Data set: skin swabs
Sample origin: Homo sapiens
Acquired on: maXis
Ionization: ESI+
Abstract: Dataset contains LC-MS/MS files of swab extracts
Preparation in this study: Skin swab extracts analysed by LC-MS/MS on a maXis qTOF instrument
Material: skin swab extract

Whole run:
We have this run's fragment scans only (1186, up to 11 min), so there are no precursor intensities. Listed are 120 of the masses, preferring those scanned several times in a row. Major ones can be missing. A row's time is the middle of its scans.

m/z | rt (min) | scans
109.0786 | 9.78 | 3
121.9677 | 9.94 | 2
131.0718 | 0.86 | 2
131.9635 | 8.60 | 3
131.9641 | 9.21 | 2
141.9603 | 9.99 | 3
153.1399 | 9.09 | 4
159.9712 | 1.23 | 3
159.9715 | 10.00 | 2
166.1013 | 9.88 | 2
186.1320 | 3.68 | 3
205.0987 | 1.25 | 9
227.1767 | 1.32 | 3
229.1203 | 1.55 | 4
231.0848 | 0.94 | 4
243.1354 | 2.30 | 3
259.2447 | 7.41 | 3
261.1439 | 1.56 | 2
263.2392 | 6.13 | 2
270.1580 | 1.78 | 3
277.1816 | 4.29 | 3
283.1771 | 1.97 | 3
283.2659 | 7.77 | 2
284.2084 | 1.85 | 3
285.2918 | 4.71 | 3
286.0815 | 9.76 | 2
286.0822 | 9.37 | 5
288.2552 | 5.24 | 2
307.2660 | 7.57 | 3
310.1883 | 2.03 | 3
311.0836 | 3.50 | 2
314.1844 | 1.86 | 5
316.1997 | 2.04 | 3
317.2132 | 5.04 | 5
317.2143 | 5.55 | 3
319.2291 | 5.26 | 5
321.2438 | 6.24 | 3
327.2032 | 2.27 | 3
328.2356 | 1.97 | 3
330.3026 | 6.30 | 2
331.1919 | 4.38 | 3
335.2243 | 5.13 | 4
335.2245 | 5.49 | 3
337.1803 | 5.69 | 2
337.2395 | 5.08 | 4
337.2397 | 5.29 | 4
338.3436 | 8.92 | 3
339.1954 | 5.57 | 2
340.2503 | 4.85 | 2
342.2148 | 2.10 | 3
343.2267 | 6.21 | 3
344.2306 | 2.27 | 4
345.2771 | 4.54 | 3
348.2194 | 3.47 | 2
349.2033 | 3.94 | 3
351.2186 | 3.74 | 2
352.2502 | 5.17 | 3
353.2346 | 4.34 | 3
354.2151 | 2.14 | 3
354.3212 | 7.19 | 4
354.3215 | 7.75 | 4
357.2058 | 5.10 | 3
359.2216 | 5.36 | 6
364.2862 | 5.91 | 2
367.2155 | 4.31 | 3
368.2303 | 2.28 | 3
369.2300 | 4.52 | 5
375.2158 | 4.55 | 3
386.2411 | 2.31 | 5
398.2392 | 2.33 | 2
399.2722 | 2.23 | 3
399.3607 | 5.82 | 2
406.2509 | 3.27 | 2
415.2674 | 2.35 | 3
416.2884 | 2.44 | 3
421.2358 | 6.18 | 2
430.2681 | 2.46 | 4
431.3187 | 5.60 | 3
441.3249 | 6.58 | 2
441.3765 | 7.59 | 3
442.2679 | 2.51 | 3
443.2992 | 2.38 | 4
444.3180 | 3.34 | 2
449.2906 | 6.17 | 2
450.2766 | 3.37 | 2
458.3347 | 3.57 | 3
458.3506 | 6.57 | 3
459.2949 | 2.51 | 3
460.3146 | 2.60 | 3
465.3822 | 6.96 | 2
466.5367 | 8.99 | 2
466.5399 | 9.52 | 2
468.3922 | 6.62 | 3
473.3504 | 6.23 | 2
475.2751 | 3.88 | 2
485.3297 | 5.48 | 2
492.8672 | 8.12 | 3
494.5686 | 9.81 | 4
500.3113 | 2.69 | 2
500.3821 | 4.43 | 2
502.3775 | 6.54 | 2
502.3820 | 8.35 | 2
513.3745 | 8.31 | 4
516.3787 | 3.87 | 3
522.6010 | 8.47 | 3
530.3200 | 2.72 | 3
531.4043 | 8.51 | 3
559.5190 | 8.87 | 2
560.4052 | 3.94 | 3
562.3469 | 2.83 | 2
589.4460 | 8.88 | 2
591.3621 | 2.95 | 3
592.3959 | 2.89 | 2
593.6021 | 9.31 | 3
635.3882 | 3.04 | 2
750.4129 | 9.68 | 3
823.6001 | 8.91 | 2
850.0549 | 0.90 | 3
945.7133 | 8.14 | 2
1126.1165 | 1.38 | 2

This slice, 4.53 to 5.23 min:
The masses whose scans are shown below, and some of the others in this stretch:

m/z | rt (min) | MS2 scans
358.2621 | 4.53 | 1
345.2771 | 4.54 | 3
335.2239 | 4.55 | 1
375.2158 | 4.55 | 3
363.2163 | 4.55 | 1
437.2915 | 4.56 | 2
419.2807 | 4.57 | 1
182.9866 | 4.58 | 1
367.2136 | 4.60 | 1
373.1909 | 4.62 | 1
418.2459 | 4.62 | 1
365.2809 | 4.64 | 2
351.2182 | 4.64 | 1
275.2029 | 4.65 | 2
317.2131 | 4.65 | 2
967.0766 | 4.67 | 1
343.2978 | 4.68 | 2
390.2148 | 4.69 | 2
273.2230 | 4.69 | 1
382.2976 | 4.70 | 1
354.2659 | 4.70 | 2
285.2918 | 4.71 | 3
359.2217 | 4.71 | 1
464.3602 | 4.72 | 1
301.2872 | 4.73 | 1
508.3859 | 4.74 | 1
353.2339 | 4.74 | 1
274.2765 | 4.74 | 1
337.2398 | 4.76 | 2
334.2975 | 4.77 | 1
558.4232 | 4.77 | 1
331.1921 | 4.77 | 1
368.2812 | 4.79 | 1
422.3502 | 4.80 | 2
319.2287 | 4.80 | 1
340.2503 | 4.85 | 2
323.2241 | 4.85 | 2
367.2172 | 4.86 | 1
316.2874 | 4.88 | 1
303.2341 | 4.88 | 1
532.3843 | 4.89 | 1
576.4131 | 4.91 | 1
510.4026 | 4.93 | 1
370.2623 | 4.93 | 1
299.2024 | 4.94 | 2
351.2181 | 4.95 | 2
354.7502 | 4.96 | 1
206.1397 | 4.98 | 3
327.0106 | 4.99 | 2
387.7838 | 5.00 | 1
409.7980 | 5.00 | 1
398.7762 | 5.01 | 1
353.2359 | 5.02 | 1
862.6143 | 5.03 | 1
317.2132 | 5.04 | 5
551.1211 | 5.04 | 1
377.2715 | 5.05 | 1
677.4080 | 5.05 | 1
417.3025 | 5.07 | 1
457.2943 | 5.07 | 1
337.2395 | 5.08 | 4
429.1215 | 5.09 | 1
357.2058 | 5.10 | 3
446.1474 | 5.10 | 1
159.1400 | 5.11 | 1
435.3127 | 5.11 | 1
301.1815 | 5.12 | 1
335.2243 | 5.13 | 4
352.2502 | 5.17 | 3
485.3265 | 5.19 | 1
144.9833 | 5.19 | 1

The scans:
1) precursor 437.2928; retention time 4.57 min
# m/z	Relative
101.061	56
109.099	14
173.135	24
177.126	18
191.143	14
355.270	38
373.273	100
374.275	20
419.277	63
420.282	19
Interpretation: Tentative composition C25H41O6+. This scan alone may not settle the call.
Assigned peaks:
- m/z 419.277 C25H39O5+
- m/z 373.273 C24H37O3+
- m/z 191.143 C13H19O+
- m/z 177.126 C12H17O+
- m/z 109.099 C8H13+
- m/z 101.061 C5H9O2+
Candidates for C25H40O6 [M+H]+, with the chance of each:
- Lancifodilactone F, CC(C(=O)O)C1CCC2(C)C3CCC(C(C)(O)CO)C4(CCC(=O)O4)CC3CCC12C: 0.11
- none of these: 0.89

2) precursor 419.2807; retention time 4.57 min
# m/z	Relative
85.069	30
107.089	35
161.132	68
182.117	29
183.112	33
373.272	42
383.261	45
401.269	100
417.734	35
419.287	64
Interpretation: Losses from the precursor: H2O to 401.269, 2 H2O to 383.261, CH2O2 to 373.272.

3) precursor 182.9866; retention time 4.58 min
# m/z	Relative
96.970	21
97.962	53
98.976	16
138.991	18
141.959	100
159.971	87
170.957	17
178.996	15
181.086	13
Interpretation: Reads as inorganic or metal-containing ion. This scan alone may not settle the call.

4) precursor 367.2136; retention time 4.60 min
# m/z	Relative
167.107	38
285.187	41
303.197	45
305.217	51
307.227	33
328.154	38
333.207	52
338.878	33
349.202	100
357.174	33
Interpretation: Tentative composition C20H31O6+. This ion alone may not settle the call.

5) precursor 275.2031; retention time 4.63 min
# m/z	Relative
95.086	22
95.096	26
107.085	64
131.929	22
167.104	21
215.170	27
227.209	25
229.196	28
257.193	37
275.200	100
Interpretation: Tentative composition C18H27O2+. This scan alone may not settle the call.

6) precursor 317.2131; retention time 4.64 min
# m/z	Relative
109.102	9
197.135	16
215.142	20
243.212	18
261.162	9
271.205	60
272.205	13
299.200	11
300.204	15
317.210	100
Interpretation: Ion C20H29O3+, likely [M+H]+ of C20H28O3; structure open.
Assigned peaks:
- m/z 317.210 C20H29O3+ (precursor)
- m/z 299.200 C20H27O2+
- m/z 271.205 C19H27O+
- m/z 243.212 C18H27+
- m/z 215.142 C15H19O+
- m/z 109.102 C8H13+

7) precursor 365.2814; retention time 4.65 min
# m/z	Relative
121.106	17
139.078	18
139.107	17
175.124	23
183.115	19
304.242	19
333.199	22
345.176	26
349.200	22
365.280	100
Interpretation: Tentative composition C19H38N2NaO3+. This scan alone may not settle the call.

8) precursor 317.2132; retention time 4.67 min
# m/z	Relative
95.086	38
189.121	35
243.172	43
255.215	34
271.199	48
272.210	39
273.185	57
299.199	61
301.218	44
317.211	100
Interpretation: Tentative composition C20H29O3+.

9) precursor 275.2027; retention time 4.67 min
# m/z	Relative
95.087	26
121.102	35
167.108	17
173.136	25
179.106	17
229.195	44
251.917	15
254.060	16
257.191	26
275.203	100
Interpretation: Ion C18H27O2+, likely [M+H]+ of C18H26O2; structure open.
Assigned peaks:
- m/z 275.203 C18H27O2+ (precursor)
- m/z 257.191 C18H25O+
- m/z 229.195 C17H25+
- m/z 179.106 C11H15O2+
- m/z 167.108 C10H15O2+
- m/z 121.102 C9H13+
- m/z 95.087 C7H11+

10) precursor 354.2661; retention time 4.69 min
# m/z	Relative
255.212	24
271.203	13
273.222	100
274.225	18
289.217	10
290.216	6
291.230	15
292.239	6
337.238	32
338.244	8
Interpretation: Tentative composition C20H36NO4+.
Assigned peaks:
- m/z 337.238 C20H33O4+
- m/z 291.230 C19H31O2+
- m/z 289.217 C19H29O2+
- m/z 273.222 C19H29O+
- m/z 271.203 C19H27O+
- m/z 255.212 C19H27+

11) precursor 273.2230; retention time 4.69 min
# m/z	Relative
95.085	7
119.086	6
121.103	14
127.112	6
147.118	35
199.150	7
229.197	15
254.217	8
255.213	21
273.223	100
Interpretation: Tentative composition C19H29O+.
Assigned peaks:
- m/z 273.223 C19H29O+ (precursor)
- m/z 229.197 C17H25+
- m/z 199.150 C15H19+
- m/z 147.118 C11H15+
- m/z 127.112 C8H15O+
- m/z 119.086 C9H11+
- m/z 95.085 C7H11+

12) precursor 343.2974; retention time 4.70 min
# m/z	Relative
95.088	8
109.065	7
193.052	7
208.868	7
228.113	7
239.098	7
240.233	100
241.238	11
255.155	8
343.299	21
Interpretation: Tentative composition C19H39N2O3+.
Assigned peaks:
- m/z 343.299 C19H39N2O3+ (precursor)
- m/z 240.233 C15H30NO+
- m/z 109.065 C7H9O+

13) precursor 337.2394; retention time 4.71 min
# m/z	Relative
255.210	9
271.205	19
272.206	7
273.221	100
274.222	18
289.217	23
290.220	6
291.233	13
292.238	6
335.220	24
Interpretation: Ion C20H33O4+, likely [M+H]+ of C20H32O4; structure open.
Assigned peaks:
- m/z 291.233 C19H31O2+
- m/z 289.217 C19H29O2+
- m/z 273.221 C19H29O+
- m/z 271.205 C19H27O+
- m/z 255.210 C19H27+

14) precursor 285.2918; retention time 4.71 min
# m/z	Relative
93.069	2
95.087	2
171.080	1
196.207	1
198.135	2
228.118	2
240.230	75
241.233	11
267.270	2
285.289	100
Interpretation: Ion C17H37N2O+, likely [M+H]+ of C17H36N2O; structure open. This scan alone may not settle the call.
Assigned peaks:
- m/z 285.289 C17H37N2O+ (precursor)
- m/z 240.230 C15H30NO+
Candidates for C17H36N2O [M+H]+, with the chance of each:
- N-[3-(Dimethylamino)propyl]dodecanamide, CCCCCCCCCCCC(=O)NCCCN(C)C: 0.11
- N-[2-(dimethylamino)ethyl]tridecanamide, CCCCCCCCCCCCC(=O)NCCN(C)C: 0.03
- none of these: 0.86

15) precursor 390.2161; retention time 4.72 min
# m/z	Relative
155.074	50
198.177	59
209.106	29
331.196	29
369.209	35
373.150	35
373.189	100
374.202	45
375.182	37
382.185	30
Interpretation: Losses from the precursor: NH3 to 373.189.

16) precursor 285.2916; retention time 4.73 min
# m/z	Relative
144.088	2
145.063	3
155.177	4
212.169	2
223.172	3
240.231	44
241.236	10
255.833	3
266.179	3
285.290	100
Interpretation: Ion C17H37N2O+, likely [M+H]+ of C17H36N2O; structure open. This scan alone may not settle the call.
Assigned peaks:
- m/z 285.290 C17H37N2O+ (precursor)
- m/z 240.231 C15H30NO+
Candidates for C17H36N2O [M+H]+, with the chance of each:
- N-[3-(Dimethylamino)propyl]dodecanamide, CCCCCCCCCCCC(=O)NCCCN(C)C: 0.11
- N-[2-(dimethylamino)ethyl]tridecanamide, CCCCCCCCCCCCC(=O)NCCN(C)C: 0.03
- none of these: 0.86

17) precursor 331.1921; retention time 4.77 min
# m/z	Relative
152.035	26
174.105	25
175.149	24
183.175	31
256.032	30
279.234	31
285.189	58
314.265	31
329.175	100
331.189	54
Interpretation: Tentative composition C20H27O4+.

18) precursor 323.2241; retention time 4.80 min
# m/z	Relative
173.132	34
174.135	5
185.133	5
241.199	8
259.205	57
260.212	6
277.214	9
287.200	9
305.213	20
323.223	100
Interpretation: Tentative composition C19H31O4+.
Assigned peaks:
- m/z 323.223 C19H31O4+ (precursor)
- m/z 305.213 C19H29O3+
- m/z 287.200 C19H27O2+
- m/z 277.214 C18H29O2+
- m/z 259.205 C18H27O+
- m/z 173.132 C13H17+

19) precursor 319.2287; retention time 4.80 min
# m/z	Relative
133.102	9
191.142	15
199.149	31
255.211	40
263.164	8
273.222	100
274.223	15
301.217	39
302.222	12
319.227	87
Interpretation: Elutes with scan 13, and the two masses fit one molecule, C20H32O4, as [M+H]+ there and [M+H-H2O]+ here. That would make the ion C20H31O3+.
Assigned peaks:
- m/z 319.227 C20H31O3+ (precursor)
- m/z 301.217 C20H29O2+
- m/z 273.222 C19H29O+
- m/z 263.164 C16H23O3+
- m/z 255.211 C19H27+
- m/z 199.149 C15H19+
- m/z 191.142 C13H19O+
- m/z 133.102 C10H13+
Candidates, with the chance of each:
- Isosteviol, CC12CCC3C(CCC4C(C)(C(=O)O)CCCC34C)(CC1=O)C2 as [M+H]+: 0.12
- Steviol, C=C1CC23CCC4C(C)(C(=O)O)CCCC4(C)C2CCC1(O)C3 as [M+H]+: 0.09
- C=C1CCC2C(C)(C(=O)O)CCCC2(C)C1CCC(=CCO)CO as [M+H-H2O]+: 0.07
- CC(C)C1=CC2(O)CCC3C(C)(C)CCCC34C(=O)OC24CC1 as [M+H]+: 0.05
- none of these: 0.67

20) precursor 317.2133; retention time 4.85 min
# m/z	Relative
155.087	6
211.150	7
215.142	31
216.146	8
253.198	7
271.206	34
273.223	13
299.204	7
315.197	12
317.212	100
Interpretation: Tentative composition C20H29O3+. This scan alone may not settle the call.
Assigned peaks:
- m/z 317.212 C20H29O3+ (precursor)
- m/z 273.223 C19H29O+
- m/z 271.206 C19H27O+
- m/z 215.142 C15H19O+
- m/z 211.150 C16H19+
- m/z 155.087 C12H11+

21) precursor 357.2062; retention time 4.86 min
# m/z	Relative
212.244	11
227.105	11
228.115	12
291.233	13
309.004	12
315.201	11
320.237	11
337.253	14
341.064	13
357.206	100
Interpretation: Tentative composition C20H30NaO4+. This ion alone may not settle the call.

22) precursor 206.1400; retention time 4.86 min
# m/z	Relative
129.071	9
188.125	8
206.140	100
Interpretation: Composition C9H20NO4+; not identified further. This scan alone may not settle the call.

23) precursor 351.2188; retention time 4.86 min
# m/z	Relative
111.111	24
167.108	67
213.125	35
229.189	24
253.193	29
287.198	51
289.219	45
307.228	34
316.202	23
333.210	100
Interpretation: Tentative composition C20H31O5+.

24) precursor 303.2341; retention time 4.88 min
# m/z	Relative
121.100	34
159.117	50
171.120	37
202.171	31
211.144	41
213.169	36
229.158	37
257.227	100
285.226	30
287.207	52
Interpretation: Tentative composition C20H31O2+. Much of the strong signal is not assigned to this ion.

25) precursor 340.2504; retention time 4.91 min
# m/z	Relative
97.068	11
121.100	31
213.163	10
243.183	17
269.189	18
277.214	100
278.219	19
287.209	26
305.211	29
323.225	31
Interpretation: Tentative composition C19H34NO4+.
Assigned peaks:
- m/z 323.225 C19H31O4+
- m/z 305.211 C19H29O3+
- m/z 277.214 C18H29O2+
- m/z 269.189 C19H25O+
- m/z 213.163 C16H21+
- m/z 121.100 C9H13+

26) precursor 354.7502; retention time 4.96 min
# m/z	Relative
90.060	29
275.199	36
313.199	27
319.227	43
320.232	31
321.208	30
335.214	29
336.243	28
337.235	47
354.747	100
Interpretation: Unknown.

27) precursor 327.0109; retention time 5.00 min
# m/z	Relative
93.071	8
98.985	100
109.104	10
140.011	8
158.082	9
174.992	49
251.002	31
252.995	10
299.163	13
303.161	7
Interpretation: Tentative composition C9H19Cl3O4P+.

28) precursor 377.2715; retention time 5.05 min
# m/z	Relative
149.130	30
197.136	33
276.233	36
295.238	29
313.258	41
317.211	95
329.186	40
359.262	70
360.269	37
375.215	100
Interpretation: Losses from the precursor: H2O to 359.262, CH2O2 + H2O to 313.258.

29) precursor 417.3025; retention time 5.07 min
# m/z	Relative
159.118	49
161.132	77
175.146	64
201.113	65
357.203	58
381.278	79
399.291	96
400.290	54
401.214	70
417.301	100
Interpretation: Losses from the precursor: H2O to 399.291, 2 H2O to 381.278.

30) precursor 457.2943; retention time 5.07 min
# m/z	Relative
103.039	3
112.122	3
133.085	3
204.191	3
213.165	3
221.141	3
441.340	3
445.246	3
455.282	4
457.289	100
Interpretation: Tentative composition C26H42NaO5+. This ion alone may not settle the call.

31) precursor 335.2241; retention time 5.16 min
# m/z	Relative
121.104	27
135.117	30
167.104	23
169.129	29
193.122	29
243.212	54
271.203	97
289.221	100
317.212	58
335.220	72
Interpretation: Ion C20H31O4+, likely [M+H]+ of C20H30O4; structure open.
Assigned peaks:
- m/z 335.220 C20H31O4+ (precursor)
- m/z 317.212 C20H29O3+
- m/z 271.203 C19H27O+
- m/z 243.212 C18H27+
- m/z 193.122 C12H17O2+
- m/z 135.117 C10H15+

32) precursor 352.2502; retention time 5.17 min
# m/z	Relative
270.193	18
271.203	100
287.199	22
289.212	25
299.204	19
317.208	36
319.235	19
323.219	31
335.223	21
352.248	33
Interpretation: Appears at about the same time as scan 31, and together they fit one molecule, C20H30O4, as [M+H]+ there and [M+NH4]+ here. That would make the ion C20H34NO4+.
Assigned peaks:
- m/z 352.248 C20H34NO4+ (precursor)
- m/z 335.223 C20H31O4+
- m/z 323.219 C19H31O4+
- m/z 317.208 C20H29O3+
- m/z 299.204 C20H27O2+
- m/z 287.199 C19H27O2+
- m/z 271.203 C19H27O+
Candidates for C20H30O4 [M+NH4]+, with the chance of each:
- 11-epi-sinulariolide, C=C1C(=O)OC2(C)CCC1CC1OC1(C)CCC=C(C)CCC2O: 0.14
- none of these: 0.86

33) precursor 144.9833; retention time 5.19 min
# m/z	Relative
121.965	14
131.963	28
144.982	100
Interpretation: Tentative composition C5H2N2NaS+. This scan alone may not settle the call.

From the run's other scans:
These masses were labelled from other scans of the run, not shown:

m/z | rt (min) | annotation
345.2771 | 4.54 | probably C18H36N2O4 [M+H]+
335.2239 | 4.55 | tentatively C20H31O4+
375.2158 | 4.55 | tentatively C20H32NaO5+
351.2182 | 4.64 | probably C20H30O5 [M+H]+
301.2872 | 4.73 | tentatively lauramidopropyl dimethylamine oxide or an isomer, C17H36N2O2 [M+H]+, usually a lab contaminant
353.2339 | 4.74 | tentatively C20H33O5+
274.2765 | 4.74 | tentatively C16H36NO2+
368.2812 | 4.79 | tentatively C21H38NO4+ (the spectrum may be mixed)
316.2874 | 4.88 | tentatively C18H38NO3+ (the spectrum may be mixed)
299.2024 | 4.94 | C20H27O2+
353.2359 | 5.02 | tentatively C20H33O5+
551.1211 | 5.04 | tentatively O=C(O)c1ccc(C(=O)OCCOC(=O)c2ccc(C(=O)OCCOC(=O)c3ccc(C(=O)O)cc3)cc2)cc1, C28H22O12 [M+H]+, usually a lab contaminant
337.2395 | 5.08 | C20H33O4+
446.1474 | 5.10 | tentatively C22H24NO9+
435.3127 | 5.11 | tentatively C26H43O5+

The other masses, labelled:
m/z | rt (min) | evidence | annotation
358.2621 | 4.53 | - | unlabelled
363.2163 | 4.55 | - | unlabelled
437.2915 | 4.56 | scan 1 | tentatively C25H41O6+
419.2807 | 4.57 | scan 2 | unlabelled
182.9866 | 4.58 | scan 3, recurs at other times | probably an inorganic or metal-containing ion (perhaps background, or a peak's tail)
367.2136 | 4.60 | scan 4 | tentatively C20H31O6+
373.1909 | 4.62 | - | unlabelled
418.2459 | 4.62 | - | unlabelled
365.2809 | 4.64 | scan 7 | tentatively C19H38N2NaO3+
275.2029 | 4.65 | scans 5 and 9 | probably C18H26O2 [M+H]+
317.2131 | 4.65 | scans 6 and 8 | probably C20H28O3 [M+H]+
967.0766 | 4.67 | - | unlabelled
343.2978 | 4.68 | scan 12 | tentatively C19H39N2O3+
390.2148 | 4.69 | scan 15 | unlabelled
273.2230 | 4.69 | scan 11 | tentatively C19H29O+
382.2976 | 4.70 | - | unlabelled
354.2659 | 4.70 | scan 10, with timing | probably [M+NH4]+ of the molecule that gives 337.2398 (C20H32O4)
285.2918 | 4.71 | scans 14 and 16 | probably C17H36N2O [M+H]+
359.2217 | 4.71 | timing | probably [M+Na]+ of the molecule that gives 337.2398 (C20H32O4)
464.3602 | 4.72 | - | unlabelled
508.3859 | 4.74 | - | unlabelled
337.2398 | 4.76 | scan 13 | probably C20H32O4 [M+H]+
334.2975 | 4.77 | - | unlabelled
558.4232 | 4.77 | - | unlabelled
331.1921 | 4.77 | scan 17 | tentatively C20H27O4+
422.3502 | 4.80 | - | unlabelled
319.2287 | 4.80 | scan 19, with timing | probably [M+H-H2O]+ of the molecule that gives 337.2398 (C20H32O4)
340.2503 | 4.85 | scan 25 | tentatively C19H34NO4+
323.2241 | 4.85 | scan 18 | tentatively C19H31O4+
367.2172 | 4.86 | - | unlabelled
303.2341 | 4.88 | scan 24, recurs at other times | tentatively C20H31O2+ (the spectrum may be mixed) (perhaps background, or a peak's tail)
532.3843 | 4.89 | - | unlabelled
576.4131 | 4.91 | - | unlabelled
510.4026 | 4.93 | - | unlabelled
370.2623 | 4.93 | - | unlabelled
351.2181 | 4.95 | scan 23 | tentatively C20H31O5+
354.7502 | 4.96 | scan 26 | unlabelled
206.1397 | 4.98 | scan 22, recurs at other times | probably C9H20NO4+ (perhaps background, or a peak's tail)
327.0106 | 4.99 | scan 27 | tentatively C9H19Cl3O4P+
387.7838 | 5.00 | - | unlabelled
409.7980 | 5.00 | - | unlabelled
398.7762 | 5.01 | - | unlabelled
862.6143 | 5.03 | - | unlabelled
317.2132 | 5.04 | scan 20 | tentatively C20H29O3+
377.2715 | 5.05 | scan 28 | unlabelled
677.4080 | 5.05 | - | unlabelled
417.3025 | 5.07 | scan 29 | unlabelled
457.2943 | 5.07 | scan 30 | tentatively C26H42NaO5+
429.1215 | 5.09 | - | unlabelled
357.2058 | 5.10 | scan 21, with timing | probably [M+Na]+ of the molecule that gives 335.2243 (C20H30O4)
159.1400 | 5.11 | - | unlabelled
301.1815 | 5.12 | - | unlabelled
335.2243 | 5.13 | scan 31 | probably C20H30O4 [M+H]+
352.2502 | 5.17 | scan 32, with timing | probably [M+NH4]+ of the molecule that gives 335.2243 (C20H30O4)
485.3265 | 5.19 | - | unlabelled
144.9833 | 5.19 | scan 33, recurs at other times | tentatively C5H2N2NaS+ (perhaps background, or a peak's tail)

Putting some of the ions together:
- At 4.76 min, 4 masses probably come from one molecule, C20H32O4: 337.2398 [M+H]+, 359.2217 [M+Na]+, 354.2659 [M+NH4]+ and 319.2287 [M+H-H2O]+.
- At 5.13 min, 3 masses probably come from one molecule, C20H30O4: 335.2243 [M+H]+, 357.2058 [M+Na]+ and 352.2502 [M+NH4]+.